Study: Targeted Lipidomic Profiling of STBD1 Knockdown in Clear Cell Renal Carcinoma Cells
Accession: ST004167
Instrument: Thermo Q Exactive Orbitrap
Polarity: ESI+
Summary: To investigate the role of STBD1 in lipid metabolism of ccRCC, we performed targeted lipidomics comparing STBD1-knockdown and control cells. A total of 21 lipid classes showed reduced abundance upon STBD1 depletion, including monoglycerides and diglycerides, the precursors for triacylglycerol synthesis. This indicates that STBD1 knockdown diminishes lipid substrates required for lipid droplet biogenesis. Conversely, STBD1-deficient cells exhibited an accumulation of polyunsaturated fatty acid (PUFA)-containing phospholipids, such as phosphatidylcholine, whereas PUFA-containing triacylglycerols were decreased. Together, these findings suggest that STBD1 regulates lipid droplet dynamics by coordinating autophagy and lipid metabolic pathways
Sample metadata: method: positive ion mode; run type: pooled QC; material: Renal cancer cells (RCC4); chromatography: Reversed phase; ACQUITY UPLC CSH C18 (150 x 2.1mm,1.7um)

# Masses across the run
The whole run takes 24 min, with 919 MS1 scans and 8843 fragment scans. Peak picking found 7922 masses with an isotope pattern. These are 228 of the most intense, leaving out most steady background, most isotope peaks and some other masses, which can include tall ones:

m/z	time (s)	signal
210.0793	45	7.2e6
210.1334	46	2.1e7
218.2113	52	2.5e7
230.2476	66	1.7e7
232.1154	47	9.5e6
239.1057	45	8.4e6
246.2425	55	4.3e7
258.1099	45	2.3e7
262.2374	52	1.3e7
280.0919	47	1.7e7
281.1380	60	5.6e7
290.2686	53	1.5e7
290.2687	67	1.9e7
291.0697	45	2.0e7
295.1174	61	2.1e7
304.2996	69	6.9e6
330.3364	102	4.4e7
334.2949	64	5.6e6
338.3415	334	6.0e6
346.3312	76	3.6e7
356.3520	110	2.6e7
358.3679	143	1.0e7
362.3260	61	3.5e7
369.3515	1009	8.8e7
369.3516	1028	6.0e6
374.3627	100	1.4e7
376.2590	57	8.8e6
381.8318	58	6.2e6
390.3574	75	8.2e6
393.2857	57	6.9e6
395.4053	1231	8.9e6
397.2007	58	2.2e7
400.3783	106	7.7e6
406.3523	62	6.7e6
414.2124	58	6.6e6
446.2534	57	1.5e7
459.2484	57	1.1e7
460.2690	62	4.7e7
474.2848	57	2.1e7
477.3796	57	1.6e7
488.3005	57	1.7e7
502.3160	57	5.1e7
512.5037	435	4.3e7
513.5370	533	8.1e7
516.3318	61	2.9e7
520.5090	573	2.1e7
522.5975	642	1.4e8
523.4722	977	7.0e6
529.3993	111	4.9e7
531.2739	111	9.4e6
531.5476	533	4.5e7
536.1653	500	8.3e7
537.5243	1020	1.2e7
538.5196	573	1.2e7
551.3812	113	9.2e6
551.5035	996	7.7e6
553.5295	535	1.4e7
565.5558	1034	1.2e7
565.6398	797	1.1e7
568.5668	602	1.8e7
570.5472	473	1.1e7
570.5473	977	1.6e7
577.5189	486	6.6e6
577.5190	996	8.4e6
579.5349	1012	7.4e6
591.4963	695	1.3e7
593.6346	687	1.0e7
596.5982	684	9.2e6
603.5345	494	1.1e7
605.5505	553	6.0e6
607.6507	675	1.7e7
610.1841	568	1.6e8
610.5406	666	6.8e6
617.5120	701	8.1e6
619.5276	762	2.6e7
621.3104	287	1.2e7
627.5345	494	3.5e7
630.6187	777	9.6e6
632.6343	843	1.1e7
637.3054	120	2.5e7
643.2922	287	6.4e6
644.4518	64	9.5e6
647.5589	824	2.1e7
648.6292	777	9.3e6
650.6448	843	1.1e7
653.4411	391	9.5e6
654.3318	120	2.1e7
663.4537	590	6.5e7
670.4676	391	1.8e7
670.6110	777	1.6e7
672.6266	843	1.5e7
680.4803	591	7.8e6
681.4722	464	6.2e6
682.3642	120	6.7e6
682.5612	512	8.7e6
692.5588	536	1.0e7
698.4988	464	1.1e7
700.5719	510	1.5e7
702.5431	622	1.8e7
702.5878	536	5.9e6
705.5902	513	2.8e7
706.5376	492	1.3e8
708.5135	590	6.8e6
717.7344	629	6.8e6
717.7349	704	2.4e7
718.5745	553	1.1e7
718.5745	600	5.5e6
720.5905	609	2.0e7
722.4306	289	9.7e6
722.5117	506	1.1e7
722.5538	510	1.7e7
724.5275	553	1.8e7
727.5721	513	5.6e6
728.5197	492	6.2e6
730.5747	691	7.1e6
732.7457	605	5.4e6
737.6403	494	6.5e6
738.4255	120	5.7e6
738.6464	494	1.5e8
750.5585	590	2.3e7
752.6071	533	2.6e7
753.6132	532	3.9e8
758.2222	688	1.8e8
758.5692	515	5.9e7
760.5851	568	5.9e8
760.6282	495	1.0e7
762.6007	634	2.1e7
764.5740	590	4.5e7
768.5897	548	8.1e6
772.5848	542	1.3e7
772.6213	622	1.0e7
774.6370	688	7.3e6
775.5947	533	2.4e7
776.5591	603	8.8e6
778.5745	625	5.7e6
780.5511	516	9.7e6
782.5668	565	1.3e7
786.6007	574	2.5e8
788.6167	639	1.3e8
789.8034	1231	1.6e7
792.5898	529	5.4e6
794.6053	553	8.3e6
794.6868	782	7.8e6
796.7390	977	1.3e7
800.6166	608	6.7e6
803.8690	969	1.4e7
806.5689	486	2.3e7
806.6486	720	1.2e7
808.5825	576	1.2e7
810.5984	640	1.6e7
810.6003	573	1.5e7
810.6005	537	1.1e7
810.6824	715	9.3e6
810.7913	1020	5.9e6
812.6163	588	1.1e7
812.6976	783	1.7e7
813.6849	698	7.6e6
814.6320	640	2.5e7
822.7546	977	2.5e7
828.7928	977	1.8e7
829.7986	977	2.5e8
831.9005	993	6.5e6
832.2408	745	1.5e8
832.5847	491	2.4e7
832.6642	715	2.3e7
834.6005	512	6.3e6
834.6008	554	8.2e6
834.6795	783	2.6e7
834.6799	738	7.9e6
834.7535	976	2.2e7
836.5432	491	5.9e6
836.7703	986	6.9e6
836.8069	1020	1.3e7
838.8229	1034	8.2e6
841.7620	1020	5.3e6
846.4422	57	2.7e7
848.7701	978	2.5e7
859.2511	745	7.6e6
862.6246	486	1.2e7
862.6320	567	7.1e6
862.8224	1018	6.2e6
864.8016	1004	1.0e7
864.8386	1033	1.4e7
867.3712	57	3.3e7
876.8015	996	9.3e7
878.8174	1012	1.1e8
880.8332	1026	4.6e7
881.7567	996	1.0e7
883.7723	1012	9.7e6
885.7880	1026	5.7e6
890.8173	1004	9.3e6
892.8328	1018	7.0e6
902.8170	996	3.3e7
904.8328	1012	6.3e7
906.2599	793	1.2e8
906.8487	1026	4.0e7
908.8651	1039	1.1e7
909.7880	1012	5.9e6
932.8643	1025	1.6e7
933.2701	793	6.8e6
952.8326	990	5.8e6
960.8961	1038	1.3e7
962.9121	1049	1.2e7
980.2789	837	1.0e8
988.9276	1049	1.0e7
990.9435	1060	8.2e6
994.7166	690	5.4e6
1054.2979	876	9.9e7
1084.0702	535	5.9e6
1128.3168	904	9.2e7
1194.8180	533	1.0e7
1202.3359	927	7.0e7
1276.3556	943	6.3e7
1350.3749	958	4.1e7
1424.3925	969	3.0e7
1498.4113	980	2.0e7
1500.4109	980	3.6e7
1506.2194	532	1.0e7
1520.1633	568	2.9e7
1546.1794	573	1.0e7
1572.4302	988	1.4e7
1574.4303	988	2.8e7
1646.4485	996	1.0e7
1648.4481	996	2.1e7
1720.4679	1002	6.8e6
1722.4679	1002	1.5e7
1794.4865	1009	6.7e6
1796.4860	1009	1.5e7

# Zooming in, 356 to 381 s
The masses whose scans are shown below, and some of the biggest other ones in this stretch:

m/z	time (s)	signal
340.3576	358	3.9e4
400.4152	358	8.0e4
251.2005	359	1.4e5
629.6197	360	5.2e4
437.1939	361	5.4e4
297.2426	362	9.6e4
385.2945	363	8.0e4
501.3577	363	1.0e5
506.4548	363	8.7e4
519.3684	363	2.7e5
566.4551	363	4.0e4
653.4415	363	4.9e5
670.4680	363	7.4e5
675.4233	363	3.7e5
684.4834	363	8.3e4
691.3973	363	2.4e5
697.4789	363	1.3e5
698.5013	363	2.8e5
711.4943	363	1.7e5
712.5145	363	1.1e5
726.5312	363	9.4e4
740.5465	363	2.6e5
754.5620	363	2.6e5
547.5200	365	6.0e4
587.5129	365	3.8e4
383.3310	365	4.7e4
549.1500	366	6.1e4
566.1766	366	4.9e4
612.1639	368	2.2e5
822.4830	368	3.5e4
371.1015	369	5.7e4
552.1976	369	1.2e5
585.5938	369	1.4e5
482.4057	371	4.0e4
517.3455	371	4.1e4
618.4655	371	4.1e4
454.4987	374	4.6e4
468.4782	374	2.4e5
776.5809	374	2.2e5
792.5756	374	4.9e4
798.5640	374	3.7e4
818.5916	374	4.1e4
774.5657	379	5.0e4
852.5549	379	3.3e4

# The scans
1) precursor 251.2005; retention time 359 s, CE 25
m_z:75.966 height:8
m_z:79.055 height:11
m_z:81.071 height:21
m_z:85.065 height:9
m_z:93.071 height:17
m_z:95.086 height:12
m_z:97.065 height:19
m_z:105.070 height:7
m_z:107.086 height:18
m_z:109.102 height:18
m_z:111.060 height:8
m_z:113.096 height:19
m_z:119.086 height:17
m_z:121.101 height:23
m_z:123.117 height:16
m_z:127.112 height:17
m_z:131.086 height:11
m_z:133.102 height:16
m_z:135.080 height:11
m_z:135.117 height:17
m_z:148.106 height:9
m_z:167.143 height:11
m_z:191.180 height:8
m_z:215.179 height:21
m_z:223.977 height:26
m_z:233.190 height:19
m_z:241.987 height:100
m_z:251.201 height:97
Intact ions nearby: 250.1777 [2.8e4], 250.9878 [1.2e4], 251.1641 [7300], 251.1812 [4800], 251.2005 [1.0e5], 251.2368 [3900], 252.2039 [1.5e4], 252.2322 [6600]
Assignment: Ion formula C16H27O2+; adduct and structure open.
Peak formulas, by exact mass: m/z 251.201 C16H27O2+ (precursor); m/z 233.190 C16H25O+ (H2O lost); m/z 215.179 C16H23+ (2 H2O lost); m/z 191.180 C14H23+ (C2H4O2 lost); m/z 167.143 C11H19O+ (C5H8O lost); m/z 135.117 C10H15+ (C6H12O2 lost); m/z 135.080 C9H11O+ (C7H16O lost); m/z 133.102 C10H13+ (C6H14O2 lost); m/z 131.086 C10H11+; m/z 127.112 C8H15O+ (C8H12O lost); m/z 123.117 C9H15+ (C7H12O2 lost); m/z 121.101 C9H13+ (C7H14O2 lost); m/z 119.086 C9H11+ (C7H16O2 lost); m/z 113.096 C7H13O+ (C9H14O lost); m/z 109.102 C8H13+ (C8H14O2 lost); m/z 107.086 C8H11+ (C8H16O2 lost); m/z 105.070 C8H9+ (C8H18O2 lost); m/z 97.065 C6H9O+ (C10H18O lost); m/z 95.086 C7H11+ (C9H16O2 lost); m/z 93.071 C7H9+ (C9H18O2 lost); m/z 85.065 C5H9O+ (C11H18O lost); m/z 81.071 C6H9+ (C10H18O2 lost); m/z 79.055 C6H7+ (C10H20O2 lost)

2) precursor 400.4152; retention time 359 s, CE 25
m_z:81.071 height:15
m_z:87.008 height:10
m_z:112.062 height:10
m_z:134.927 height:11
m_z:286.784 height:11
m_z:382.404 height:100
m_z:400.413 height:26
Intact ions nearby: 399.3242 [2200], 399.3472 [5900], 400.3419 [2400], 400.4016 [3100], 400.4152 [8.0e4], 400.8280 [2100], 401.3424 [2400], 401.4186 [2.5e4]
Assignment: Ion formula C25H54NO2+; adduct and structure open. A better scan would help confirm this.

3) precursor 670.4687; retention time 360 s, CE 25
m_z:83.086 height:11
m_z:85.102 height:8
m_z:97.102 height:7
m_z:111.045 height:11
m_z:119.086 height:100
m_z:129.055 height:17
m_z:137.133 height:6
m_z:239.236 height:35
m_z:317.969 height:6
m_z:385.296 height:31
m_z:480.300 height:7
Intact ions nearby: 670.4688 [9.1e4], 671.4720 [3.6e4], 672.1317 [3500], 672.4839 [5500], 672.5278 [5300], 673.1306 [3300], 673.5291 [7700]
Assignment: C40H64NO7+; most likely C40H60O7 as [M+NH4]+. No structure assigned. A better scan would help confirm this.
Peak formulas, by exact mass: m/z 385.296 C22H41O5+; m/z 137.133 C10H17+; m/z 129.055 C6H9O3+; m/z 119.086 C9H11+; m/z 111.045 C6H7O2+; m/z 97.102 C7H13+; m/z 85.102 C6H13+; m/z 83.086 C6H11+

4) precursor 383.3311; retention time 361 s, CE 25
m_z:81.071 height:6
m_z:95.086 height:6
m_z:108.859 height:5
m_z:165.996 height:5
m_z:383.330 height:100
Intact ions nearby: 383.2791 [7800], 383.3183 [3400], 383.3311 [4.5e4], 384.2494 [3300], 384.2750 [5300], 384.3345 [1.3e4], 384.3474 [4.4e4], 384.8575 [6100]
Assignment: Ion formula C27H43O+; adduct and structure open. Class: Steroids and steroid derivatives.
Peak formulas, by exact mass: m/z 383.330 C27H43O+ (precursor); m/z 95.086 C7H11+; m/z 81.071 C6H9+
Ranked candidates for C27H42O [M+H]+: 3,5-cholestadien-7-one, CC(C)CCCC(C)C1CCC2C3C(=O)C=C4C=CCCC4(C)C3CCC12C, p=0.44; CC(C)CCCC(C)C1CCC2C3C(C=O)=C4C=CCCC4(C)C3CCC12C, p=0.09; not listed, p=0.47

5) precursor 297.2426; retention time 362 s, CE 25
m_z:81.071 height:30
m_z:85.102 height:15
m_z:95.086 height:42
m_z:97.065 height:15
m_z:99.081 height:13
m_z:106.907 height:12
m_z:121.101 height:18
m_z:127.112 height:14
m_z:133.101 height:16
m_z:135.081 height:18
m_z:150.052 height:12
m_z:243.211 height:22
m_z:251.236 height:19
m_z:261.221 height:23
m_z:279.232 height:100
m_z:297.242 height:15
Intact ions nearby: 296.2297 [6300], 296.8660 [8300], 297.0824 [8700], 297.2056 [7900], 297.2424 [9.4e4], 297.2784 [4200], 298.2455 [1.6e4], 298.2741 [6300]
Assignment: Ion formula C18H33O3+; adduct and structure open.

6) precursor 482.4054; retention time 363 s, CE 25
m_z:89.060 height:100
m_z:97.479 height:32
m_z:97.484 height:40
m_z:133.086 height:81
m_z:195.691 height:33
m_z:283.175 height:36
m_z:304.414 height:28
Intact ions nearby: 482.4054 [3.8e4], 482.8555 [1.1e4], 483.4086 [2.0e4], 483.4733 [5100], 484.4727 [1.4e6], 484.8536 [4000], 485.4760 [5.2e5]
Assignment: C25H56NO7+; most likely C25H52O7 as [M+NH4]+. No structure assigned. Class: Organooxygen compounds.
Ranked candidates for C25H52O7 [M+NH4]+: CCCCCCCCCCCCCOCCOCCOCCOCCOCCOCCO, p=0.28; CCCCCCCCCCCC(C)OCCOCCOCCOCCOCCOCCO (in silico), p=0.06; not listed, p=0.66

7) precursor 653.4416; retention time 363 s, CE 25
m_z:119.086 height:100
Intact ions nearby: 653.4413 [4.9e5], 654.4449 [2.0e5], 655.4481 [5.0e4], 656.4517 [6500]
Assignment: Elutes with scan 3, and together they fit one molecule, C40H60O7, as [M+NH4]+ there and [M+H]+ here. The ion is then C40H61O7+.
Peak formulas, by exact mass: m/z 119.086 C9H11+

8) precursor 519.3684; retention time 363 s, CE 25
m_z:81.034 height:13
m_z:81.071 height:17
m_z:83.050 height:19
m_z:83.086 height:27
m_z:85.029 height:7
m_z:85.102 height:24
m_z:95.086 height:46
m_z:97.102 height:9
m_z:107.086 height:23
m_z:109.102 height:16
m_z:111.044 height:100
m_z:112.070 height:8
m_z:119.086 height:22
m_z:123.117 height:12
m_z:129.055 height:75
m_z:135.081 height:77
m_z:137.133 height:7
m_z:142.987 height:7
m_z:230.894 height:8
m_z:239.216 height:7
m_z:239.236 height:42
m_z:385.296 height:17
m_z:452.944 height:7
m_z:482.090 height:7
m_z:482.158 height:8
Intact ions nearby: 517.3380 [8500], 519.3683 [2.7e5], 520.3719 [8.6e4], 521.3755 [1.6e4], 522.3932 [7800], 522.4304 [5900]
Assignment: Tentative composition C31H51O6+.
Peak formulas, by exact mass: m/z 385.296 C22H41O5+ (C9H10O lost); m/z 137.133 C10H17+; m/z 135.081 C9H11O+; m/z 129.055 C6H9O3+; m/z 123.117 C9H15+; m/z 119.086 C9H11+; m/z 111.044 C6H7O2+; m/z 109.102 C8H13+; m/z 107.086 C8H11+; m/z 97.102 C7H13+; m/z 95.086 C7H11+; m/z 85.102 C6H13+; m/z 85.029 C4H5O2+; m/z 83.086 C6H11+; m/z 83.050 C5H7O+; m/z 81.071 C6H9+; m/z 81.034 C5H5O+

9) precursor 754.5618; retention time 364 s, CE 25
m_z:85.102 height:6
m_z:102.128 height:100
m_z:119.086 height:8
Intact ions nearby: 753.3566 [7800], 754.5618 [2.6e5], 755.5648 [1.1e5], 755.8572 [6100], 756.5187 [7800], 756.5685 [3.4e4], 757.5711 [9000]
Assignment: Candidate ion formulas, none certain: C46H76NO7+, score 0.85. If right, neutral C46H75NO7, [M+H]+. Under C46H76NO7+: peaks explained: 119.086 C9H11+, 102.128 C6H16N+, 85.102 C6H13+. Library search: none.

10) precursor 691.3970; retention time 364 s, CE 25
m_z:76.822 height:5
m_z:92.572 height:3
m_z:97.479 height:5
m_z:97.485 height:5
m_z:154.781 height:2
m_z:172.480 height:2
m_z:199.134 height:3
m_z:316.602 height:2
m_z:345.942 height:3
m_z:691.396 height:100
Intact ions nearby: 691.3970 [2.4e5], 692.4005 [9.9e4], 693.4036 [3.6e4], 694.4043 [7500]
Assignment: Elutes with scan 3, and the two masses fit one molecule, C40H60O7, as [M+NH4]+ there and [M+K]+ here. So this ion is probably C40H60KO7+.

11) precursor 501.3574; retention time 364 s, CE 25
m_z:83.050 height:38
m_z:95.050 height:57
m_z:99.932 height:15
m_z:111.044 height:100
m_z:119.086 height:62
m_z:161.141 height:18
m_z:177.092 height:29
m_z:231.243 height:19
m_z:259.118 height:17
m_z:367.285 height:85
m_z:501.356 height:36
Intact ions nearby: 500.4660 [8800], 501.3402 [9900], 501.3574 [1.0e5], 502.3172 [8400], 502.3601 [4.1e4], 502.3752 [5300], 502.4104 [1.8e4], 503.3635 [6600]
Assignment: Tentative composition C31H49O5+.
Peak formulas, by exact mass: m/z 501.356 C31H49O5+ (precursor); m/z 367.285 C22H39O4+ (C9H10O lost); m/z 177.092 C11H13O2+; m/z 119.086 C9H11+; m/z 111.044 C6H7O2+; m/z 95.050 C6H7O+; m/z 83.050 C5H7O+

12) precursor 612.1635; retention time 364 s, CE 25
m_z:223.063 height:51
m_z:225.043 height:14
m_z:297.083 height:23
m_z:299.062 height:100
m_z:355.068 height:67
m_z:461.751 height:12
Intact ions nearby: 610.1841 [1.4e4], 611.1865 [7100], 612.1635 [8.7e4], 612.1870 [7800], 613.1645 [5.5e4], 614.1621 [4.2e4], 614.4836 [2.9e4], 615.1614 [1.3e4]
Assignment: Likely siloxane background ion.

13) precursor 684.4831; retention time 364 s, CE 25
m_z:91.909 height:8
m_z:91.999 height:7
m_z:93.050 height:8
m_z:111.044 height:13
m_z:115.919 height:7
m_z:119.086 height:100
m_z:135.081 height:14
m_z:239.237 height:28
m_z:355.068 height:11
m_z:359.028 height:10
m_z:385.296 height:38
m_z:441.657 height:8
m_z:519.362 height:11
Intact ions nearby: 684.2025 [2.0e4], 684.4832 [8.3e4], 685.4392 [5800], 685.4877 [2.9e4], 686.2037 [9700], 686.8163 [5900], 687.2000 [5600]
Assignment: Small ions: 135.081 C9H11O+, 119.086 C9H11+, 111.044 C6H7O2+. Formula: undetermined. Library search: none.

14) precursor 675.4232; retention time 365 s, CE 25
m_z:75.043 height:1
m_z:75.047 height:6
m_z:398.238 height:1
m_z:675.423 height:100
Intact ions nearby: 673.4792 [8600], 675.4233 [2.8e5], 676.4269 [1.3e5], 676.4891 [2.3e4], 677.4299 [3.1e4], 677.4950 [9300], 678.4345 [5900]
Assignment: Comes out with scan 3, and together they fit one molecule, C40H60O7, as [M+NH4]+ there and [M+Na]+ here. That would make the ion C40H60NaO7+.

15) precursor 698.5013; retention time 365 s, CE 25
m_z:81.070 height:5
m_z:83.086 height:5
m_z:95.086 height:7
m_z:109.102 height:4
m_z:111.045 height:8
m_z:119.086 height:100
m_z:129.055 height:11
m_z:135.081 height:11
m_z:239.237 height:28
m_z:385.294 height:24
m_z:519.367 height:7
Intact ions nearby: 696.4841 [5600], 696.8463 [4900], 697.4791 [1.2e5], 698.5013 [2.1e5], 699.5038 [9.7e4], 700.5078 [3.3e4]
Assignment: Small ions: 135.081 C9H11O+, 129.055 C6H9O3+, 119.086 C9H11+, 111.045 C6H7O2+, 95.086 C7H11+, 83.086 C6H11+. Formula: undetermined. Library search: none.

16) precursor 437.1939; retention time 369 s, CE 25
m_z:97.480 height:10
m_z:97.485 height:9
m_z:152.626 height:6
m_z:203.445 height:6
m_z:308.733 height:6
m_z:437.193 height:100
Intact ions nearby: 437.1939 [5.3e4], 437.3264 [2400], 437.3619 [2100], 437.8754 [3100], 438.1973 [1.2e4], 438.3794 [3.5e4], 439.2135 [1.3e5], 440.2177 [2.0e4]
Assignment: Tentative composition C24H30NaO6+. This ion alone may not settle the call.

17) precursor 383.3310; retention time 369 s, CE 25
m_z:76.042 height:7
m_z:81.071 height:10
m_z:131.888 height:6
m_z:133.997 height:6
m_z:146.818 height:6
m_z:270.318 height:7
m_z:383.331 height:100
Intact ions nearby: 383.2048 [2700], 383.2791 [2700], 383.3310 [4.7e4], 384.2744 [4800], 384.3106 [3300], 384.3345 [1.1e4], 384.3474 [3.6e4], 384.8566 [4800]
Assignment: Tentative composition C27H43O+. A better scan would help confirm this.

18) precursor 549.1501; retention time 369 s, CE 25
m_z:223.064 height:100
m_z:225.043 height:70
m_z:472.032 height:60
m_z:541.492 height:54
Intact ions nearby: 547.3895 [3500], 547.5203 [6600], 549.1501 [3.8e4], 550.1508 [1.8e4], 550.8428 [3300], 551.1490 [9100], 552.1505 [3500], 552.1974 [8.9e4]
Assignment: Likely siloxane background ion. A better scan would help confirm this.

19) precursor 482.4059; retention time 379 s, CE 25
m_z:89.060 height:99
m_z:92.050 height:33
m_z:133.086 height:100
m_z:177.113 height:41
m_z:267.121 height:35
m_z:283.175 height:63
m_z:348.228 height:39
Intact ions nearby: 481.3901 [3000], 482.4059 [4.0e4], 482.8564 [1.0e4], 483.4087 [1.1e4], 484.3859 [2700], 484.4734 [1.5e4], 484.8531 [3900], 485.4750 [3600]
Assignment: Ion formula C25H56NO7+; adduct and structure open. Class: Organooxygen compounds.

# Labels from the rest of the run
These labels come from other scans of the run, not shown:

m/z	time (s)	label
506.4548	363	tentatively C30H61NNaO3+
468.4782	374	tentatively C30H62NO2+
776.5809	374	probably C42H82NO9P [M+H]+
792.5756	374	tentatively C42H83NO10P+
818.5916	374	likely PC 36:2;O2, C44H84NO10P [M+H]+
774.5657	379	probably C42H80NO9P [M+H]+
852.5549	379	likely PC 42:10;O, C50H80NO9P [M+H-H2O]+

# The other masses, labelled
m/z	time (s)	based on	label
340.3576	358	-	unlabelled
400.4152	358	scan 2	probably C25H54NO2+
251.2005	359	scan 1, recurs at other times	C16H27O2+ (perhaps background, or a peak's tail)
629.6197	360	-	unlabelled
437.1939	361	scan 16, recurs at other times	tentatively C24H30NaO6+ (perhaps background, or a peak's tail)
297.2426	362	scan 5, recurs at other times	probably C18H33O3+ (perhaps background, or a peak's tail)
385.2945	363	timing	probably an in-source fragment of the molecule that gives 670.4680 (C40H60O7)
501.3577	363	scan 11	tentatively C31H49O5+
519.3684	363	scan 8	tentatively C31H51O6+
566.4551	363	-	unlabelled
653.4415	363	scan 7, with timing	probably [M+H]+ of the molecule that gives 670.4680 (C40H60O7)
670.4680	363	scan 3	probably C40H60O7 [M+NH4]+
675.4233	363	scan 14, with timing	probably [M+Na]+ of the molecule that gives 670.4680 (C40H60O7)
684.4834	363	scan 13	unlabelled
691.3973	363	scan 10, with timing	probably [M+K]+ of the molecule that gives 670.4680 (C40H60O7)
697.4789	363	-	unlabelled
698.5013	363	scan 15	unlabelled
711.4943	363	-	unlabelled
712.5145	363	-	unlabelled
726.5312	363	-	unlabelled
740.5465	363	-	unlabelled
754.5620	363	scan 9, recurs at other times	unlabelled (perhaps background, or a peak's tail)
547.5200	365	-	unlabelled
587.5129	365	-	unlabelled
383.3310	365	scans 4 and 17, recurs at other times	C27H43O+ (perhaps background, or a peak's tail)
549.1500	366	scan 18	probably a siloxane background ion
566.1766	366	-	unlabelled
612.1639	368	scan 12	probably a siloxane background ion
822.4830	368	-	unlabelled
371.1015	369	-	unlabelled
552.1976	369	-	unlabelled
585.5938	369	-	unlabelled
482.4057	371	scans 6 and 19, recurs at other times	probably C25H52O7 [M+NH4]+ (perhaps background, or a peak's tail)
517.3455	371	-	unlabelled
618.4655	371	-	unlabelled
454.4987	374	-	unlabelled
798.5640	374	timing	probably [M+Na]+ of the molecule that gives 776.5809 (C42H82NO9P)

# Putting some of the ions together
- At 363 s, 5 masses probably come from one molecule, C40H60O7: 670.4680 [M+NH4]+, 653.4415 [M+H]+, 675.4233 [M+Na]+, 691.3973 [M+K]+ and 385.2945 fragment.
- At 374 s, 2 masses probably come from one molecule, C42H82NO9P: 776.5809 [M+H]+ and 798.5640 [M+Na]+.